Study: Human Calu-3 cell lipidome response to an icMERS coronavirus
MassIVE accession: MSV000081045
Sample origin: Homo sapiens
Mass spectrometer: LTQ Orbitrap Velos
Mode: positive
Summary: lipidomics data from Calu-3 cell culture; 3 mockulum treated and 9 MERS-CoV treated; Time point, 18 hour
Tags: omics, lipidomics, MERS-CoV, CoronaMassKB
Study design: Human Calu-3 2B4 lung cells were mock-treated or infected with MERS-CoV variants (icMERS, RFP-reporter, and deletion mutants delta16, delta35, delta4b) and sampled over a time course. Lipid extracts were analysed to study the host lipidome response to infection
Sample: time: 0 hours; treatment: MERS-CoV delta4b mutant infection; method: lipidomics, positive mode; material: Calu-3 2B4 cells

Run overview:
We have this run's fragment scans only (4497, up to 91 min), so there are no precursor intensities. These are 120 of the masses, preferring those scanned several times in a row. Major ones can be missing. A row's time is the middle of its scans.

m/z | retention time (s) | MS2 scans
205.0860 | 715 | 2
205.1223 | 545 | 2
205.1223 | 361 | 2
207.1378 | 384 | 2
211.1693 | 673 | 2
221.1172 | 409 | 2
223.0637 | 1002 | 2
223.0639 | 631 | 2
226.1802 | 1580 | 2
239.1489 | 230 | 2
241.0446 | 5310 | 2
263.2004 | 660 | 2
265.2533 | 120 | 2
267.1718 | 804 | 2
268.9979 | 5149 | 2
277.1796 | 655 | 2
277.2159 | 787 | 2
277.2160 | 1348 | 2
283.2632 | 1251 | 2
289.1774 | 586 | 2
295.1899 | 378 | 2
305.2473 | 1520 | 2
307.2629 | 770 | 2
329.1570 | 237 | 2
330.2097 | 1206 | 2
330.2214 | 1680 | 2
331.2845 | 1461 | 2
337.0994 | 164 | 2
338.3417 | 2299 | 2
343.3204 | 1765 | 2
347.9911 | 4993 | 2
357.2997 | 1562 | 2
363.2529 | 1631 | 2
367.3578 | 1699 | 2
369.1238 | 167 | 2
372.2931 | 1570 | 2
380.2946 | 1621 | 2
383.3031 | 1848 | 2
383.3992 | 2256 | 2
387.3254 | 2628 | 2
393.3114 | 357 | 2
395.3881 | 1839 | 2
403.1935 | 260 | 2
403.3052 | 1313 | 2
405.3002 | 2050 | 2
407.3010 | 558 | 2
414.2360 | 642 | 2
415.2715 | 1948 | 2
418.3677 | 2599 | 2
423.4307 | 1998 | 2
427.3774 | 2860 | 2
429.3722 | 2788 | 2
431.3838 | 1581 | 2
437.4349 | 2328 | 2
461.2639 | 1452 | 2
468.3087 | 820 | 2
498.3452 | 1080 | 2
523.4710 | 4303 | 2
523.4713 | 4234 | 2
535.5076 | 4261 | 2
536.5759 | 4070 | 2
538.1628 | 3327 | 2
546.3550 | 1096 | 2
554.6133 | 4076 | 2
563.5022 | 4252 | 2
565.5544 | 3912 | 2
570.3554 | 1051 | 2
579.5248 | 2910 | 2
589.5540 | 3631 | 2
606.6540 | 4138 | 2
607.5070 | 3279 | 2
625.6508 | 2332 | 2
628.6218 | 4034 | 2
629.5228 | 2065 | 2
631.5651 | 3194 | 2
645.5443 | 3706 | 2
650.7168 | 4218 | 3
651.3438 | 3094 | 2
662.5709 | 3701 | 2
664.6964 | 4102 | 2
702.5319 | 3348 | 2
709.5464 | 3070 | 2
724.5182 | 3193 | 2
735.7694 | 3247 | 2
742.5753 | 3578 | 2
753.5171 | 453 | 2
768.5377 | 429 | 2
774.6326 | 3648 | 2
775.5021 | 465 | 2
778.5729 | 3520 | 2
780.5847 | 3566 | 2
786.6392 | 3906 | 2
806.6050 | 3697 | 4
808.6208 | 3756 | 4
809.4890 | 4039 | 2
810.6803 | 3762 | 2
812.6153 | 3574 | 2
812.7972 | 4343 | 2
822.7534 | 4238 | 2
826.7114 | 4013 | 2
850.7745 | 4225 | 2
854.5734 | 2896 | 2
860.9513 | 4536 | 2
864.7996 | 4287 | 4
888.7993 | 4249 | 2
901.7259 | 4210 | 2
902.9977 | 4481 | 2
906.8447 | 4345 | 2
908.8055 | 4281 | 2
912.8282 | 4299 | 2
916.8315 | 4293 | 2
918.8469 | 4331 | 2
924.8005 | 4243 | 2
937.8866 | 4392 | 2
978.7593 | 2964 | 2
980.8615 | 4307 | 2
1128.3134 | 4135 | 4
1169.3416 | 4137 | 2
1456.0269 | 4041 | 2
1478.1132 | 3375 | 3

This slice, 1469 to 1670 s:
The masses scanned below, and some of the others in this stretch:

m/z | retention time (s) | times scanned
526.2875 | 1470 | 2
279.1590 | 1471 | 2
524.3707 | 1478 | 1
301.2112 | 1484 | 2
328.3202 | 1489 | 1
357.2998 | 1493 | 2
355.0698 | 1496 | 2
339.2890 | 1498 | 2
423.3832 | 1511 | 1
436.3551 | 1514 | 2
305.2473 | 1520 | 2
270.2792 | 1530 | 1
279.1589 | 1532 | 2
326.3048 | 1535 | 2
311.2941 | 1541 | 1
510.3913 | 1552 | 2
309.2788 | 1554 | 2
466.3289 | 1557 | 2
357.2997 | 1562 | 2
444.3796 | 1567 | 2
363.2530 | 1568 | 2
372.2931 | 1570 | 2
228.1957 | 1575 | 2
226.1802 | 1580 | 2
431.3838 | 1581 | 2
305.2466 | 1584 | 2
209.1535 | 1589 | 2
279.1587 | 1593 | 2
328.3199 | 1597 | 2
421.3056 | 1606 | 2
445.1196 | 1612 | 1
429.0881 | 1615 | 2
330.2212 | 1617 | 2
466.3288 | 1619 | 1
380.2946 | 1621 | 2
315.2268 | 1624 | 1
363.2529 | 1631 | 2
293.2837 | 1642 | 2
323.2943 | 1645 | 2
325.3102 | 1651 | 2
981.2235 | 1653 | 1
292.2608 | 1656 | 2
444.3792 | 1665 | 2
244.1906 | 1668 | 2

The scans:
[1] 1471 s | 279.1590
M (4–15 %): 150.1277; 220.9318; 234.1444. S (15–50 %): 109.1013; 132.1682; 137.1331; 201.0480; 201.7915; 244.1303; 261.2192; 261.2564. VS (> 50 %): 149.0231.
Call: Likely formula C16H22O4 ([M+H]+, ion C16H23O4+).

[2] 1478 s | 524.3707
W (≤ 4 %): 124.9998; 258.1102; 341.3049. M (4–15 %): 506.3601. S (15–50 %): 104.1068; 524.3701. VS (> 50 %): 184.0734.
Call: [M+H]+ of LPC 18:0, C26H54NO7P (rule-based lipid annotation).
Peak formulas, by exact mass:
524.3701 C26H55NO7P+ (precursor)
506.3601 C26H53NO6P+ (H2O lost)
184.0734 C5H15NO4P+
104.1068 C5H14NO+

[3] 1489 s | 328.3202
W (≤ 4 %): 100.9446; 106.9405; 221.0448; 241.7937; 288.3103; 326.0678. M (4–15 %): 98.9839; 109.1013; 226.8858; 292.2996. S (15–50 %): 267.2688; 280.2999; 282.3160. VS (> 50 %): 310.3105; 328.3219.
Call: Composition C20H42NO2+; not identified further. Estimated probability 0.98.
Structure candidates for C20H41NO2 [M+H]+, most likely first:
N,N-Dimethylsphingosine, CCCCCCCCCCCCCC=CC(O)C(CO)N(C)C, p=0.13
6-(tetradecylamino)hexanoic acid, CCCCCCCCCCCCCCNCCCCCC(=O)O, p=0.05
NAE 18:0, CCCCCCCCCCCCCCCCCC(=O)NCCO, p=0.03
something else, p=0.79
Peak formulas, by exact mass:
328.3219 C20H42NO2+ (precursor)
310.3105 C20H40NO+ (H2O lost)
292.2996 C20H38N+ (2 H2O lost)
282.3160 C19H40N+ (CH2O2 lost)
280.2999 C19H38N+ (CH4O2 lost)
267.2688 C18H35O+ (C2H7NO lost)
109.1013 C8H13+

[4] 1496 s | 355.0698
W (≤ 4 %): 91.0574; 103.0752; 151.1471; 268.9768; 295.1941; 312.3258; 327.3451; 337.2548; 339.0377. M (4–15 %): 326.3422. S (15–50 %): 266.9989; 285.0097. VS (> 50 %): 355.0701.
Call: Likely siloxane background ion. Estimated probability 0.95.

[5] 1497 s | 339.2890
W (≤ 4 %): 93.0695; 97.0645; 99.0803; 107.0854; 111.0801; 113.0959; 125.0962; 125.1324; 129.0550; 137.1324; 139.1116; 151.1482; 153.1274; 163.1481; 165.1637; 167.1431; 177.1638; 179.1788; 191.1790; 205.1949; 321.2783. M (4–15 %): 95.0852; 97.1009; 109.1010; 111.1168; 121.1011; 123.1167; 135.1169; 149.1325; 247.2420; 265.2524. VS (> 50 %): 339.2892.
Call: Likely formula C21H40O4 ([M+H-H2O]+, ion C21H39O3+). Estimated probability 0.84.
Peak formulas, by exact mass:
339.2892 C21H39O3+ (precursor)
321.2783 C21H37O2+ (H2O lost)
265.2524 C18H33O+ (C3H6O2 lost)
247.2420 C18H31+ (C3H8O3 lost)
205.1949 C15H25+
191.1790 C14H23+
179.1788 C13H23+
177.1638 C13H21+
167.1431 C11H19O+
165.1637 C12H21+
163.1481 C12H19+
153.1274 C10H17O+
151.1482 C11H19+
149.1325 C11H17+
139.1116 C9H15O+
137.1324 C10H17+
135.1169 C10H15+
129.0550 C6H9O3+
125.1324 C9H17+
125.0962 C8H13O+
123.1167 C9H15+
121.1011 C9H13+
113.0959 C7H13O+
111.1168 C8H15+
111.0801 C7H11O+
109.1010 C8H13+
107.0854 C8H11+
99.0803 C6H11O+
97.1009 C7H13+
97.0645 C6H9O+
95.0852 C7H11+
93.0695 C7H9+

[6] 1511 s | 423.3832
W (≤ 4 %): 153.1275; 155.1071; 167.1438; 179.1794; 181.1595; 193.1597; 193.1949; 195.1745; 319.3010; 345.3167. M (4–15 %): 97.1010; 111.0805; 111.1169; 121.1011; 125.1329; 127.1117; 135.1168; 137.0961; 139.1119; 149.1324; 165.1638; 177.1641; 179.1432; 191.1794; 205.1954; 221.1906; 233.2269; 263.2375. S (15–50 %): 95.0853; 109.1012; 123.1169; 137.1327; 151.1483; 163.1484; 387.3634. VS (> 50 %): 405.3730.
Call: Composition C27H51O3+; not identified further. Estimated probability 0.93.
Peak formulas, by exact mass:
405.3730 C27H49O2+ (H2O lost)
387.3634 C27H47O+ (2 H2O lost)
263.2375 C18H31O+
233.2269 C17H29+
221.1906 C15H25O+
205.1954 C15H25+
191.1794 C14H23+
179.1432 C12H19O+
177.1641 C13H21+
165.1638 C12H21+
163.1484 C12H19+
151.1483 C11H19+
149.1324 C11H17+
139.1119 C9H15O+
137.1327 C10H17+
137.0961 C9H13O+
135.1168 C10H15+
127.1117 C8H15O+
125.1329 C9H17+
123.1169 C9H15+
121.1011 C9H13+
111.1169 C8H15+
111.0805 C7H11O+
109.1012 C8H13+
97.1010 C7H13+
95.0853 C7H11+

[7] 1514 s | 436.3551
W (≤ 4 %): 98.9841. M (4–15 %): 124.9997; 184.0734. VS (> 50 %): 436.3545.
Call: Likely formula C23H50NO4P ([M+H]+, ion C23H51NO4P+). Estimated probability 0.82.
Structure candidates, most likely first:
2-[hydroxy(octadecoxy)phosphoryl]oxyethyl-trimethylazanium, CCCCCCCCCCCCCCCCCCOP(=O)([O-])OCC[N+](C)(C)C as [M+H]+, p=0.48
CCCCCCCCCCCCCCCCC(C)OP(=O)(O)OCC[N+](C)(C)C as [M+H]+, p=0.05
something else, p=0.47
Peak formulas, by exact mass:
436.3545 C23H51NO4P+ (precursor)
184.0734 C5H15NO4P+
124.9997 C2H6O4P+
98.9841 H4O4P+

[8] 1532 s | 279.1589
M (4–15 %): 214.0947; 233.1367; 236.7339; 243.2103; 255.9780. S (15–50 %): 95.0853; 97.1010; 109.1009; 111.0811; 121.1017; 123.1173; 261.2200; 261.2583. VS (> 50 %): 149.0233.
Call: Likely formula C16H22O4 ([M+H]+, ion C16H23O4+). Estimated probability 0.82.
Peak formulas, by exact mass:
149.0233 C8H5O3+
123.1173 C9H15+
121.1017 C9H13+
111.0811 C7H11O+
109.1009 C8H13+
97.1010 C7H13+
95.0853 C7H11+

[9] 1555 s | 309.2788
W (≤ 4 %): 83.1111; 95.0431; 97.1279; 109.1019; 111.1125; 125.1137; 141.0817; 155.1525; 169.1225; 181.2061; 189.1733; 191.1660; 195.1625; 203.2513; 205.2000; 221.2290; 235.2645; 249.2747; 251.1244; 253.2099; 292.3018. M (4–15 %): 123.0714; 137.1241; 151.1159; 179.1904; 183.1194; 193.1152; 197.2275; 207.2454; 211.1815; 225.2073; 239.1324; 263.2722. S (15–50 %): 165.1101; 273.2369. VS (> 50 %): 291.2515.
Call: Ion formula probably C20H37O2+. Some main peaks are unassigned, so the spectrum may be mixed.

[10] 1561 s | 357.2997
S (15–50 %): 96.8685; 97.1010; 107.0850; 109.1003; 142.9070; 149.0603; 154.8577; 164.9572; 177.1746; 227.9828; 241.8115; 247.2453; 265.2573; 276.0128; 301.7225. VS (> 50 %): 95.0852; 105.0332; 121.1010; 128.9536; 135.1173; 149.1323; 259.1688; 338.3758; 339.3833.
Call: Likely formula C21H40O4 ([M+H]+, ion C21H41O4+).

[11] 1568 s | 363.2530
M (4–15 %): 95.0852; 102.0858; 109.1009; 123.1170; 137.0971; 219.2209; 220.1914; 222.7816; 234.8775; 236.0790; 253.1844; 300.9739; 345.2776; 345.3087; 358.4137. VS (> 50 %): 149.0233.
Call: [M+H]+ of C22H34O4; a weak lead is Diheptyl phthalate, CCCCCCCOC(=O)c1ccccc1C(=O)OCCCCCCC or something close to it. This scan alone may not settle the call. Estimated probability 0.59.
Structure candidates for C22H34O4 [M+H]+, most likely first:
Diheptyl phthalate, CCCCCCCOC(=O)c1ccccc1C(=O)OCCCCCCC, p=0.28
Diisoheptyl phthalate, CC(C)CCCCOC(=O)c1ccccc1C(=O)OCCCCC(C)C, p=0.07
something else, p=0.65
Peak formulas, by exact mass:
149.0233 C8H5O3+
123.1170 C9H15+
109.1009 C8H13+
95.0852 C7H11+

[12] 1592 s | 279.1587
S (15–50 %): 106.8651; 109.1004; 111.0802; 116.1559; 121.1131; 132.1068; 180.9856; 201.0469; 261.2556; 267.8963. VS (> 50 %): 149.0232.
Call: Likely formula C16H22O4 ([M+H]+, ion C16H23O4+). Estimated probability 0.70.
Structure candidates for C16H22O4 [M+H]+, most likely first:
Octyl hydrogen phthalate, CCCCCCCCOC(=O)c1ccccc1C(=O)O, p=0.15
Diisobutyl phthalate, CC(C)COC(=O)c1ccccc1C(=O)OCC(C)C, p=0.05
Dibutyl phthalate, CCCCOC(=O)c1ccccc1C(=O)OCCCC, p=0.03
something else, p=0.77
Peak formulas, by exact mass:
149.0232 C8H5O3+
111.0802 C7H11O+
109.1004 C8H13+

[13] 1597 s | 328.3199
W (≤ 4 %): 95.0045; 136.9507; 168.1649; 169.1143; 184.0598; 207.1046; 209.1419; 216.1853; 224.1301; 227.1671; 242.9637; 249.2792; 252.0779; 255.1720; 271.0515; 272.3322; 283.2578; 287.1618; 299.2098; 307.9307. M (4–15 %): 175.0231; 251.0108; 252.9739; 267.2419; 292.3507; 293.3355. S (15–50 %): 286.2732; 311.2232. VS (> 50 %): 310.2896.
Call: Ion formula probably C20H42NO2+.

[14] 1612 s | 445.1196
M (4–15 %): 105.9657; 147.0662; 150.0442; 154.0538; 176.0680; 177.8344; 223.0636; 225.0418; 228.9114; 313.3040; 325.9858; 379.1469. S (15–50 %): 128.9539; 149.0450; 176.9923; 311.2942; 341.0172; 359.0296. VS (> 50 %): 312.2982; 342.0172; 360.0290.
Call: Likely metal adduct ion. Estimated probability 0.53.

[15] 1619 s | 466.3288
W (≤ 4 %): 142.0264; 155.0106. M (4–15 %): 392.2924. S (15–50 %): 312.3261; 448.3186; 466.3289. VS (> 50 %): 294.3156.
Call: Likely formula C23H48NO6P ([M+H]+, ion C23H49NO6P+). Estimated probability 0.98.
Peak formulas, by exact mass:
466.3289 C23H49NO6P+ (precursor)
448.3186 C23H47NO5P+ (H2O lost)
392.2924 C20H43NO4P+ (C3H6O2 lost)
312.3261 C20H42NO+
294.3156 C20H40N+

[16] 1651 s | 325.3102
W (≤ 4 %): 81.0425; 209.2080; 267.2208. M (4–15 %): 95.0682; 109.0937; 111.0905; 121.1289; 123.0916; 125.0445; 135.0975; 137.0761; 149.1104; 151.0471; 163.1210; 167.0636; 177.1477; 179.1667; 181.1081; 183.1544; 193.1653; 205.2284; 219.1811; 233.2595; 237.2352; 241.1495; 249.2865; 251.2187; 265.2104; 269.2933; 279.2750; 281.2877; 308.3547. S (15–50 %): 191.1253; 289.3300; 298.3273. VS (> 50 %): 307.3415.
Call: Composition C21H41O2+; not identified further. This scan alone may not settle the call. Some main peaks are unassigned, so the spectrum may be mixed.

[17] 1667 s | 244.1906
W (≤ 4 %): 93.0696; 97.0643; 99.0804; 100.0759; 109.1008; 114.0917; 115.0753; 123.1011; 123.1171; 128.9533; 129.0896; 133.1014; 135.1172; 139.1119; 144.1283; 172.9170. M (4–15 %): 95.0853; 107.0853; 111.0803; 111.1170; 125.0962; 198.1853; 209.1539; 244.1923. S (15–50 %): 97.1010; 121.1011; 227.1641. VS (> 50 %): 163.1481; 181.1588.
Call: Composition C13H26NO3+; not identified further. Estimated probability 1.00.
Peak formulas, by exact mass:
244.1923 C13H26NO3+ (precursor)
227.1641 C13H23O3+ (NH3 lost)
209.1539 C13H21O2+ (H2O + NH3 lost)
198.1853 C12H24NO+ (CH2O2 lost)
181.1588 C12H21O+ (CH5NO2 lost)
163.1481 C12H19+
125.0962 C8H13O+
121.1011 C9H13+
111.1170 C8H15+
111.0803 C7H11O+
107.0853 C8H11+
97.1010 C7H13+
95.0853 C7H11+

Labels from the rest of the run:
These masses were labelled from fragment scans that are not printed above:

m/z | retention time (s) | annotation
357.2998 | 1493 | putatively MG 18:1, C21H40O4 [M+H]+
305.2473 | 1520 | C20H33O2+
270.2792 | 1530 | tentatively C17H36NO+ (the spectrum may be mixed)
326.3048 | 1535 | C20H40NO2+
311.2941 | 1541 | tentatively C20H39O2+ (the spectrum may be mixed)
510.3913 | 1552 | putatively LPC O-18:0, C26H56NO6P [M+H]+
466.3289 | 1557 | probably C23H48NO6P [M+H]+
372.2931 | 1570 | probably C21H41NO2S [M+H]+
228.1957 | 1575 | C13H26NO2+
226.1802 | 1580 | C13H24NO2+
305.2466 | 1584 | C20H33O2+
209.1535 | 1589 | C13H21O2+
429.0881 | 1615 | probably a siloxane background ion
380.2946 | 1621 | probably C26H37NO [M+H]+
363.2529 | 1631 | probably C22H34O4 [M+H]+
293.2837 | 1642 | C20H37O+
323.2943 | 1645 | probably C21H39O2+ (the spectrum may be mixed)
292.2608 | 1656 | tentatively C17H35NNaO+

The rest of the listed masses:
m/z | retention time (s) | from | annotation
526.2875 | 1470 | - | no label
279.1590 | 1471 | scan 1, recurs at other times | probably C16H22O4 [M+H]+ (perhaps background, or a peak's tail)
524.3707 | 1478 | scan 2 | LPC 18:0, C26H54NO7P [M+H]+
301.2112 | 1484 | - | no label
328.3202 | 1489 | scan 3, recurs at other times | C20H42NO2+ (perhaps background, or a peak's tail)
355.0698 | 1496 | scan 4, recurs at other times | probably a siloxane background ion (perhaps background, or a peak's tail)
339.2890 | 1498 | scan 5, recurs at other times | probably C21H40O4 [M+H-H2O]+ (perhaps background, or a peak's tail)
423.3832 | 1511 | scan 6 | C27H51O3+
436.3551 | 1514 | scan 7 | probably C23H50NO4P [M+H]+
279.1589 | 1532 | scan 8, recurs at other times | probably C16H22O4 [M+H]+ (perhaps background, or a peak's tail)
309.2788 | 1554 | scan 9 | tentatively C20H37O2+ (the spectrum may be mixed)
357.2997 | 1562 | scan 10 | probably C21H40O4 [M+H]+
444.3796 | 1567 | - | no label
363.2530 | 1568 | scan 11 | tentatively Diheptyl phthalate or an isomer, C22H34O4 [M+H]+, usually a lab contaminant
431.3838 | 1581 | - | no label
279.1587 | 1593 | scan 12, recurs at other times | probably C16H22O4 [M+H]+ (perhaps background, or a peak's tail)
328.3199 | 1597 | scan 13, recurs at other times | tentatively C20H42NO2+ (perhaps background, or a peak's tail)
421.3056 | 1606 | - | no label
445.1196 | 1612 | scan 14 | probably a metal adduct ion
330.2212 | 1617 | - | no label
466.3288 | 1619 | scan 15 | probably C23H48NO6P [M+H]+
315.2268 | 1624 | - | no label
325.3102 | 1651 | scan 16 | probably C21H41O2+ (the spectrum may be mixed)
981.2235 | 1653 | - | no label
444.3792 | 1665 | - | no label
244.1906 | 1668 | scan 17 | C13H26NO3+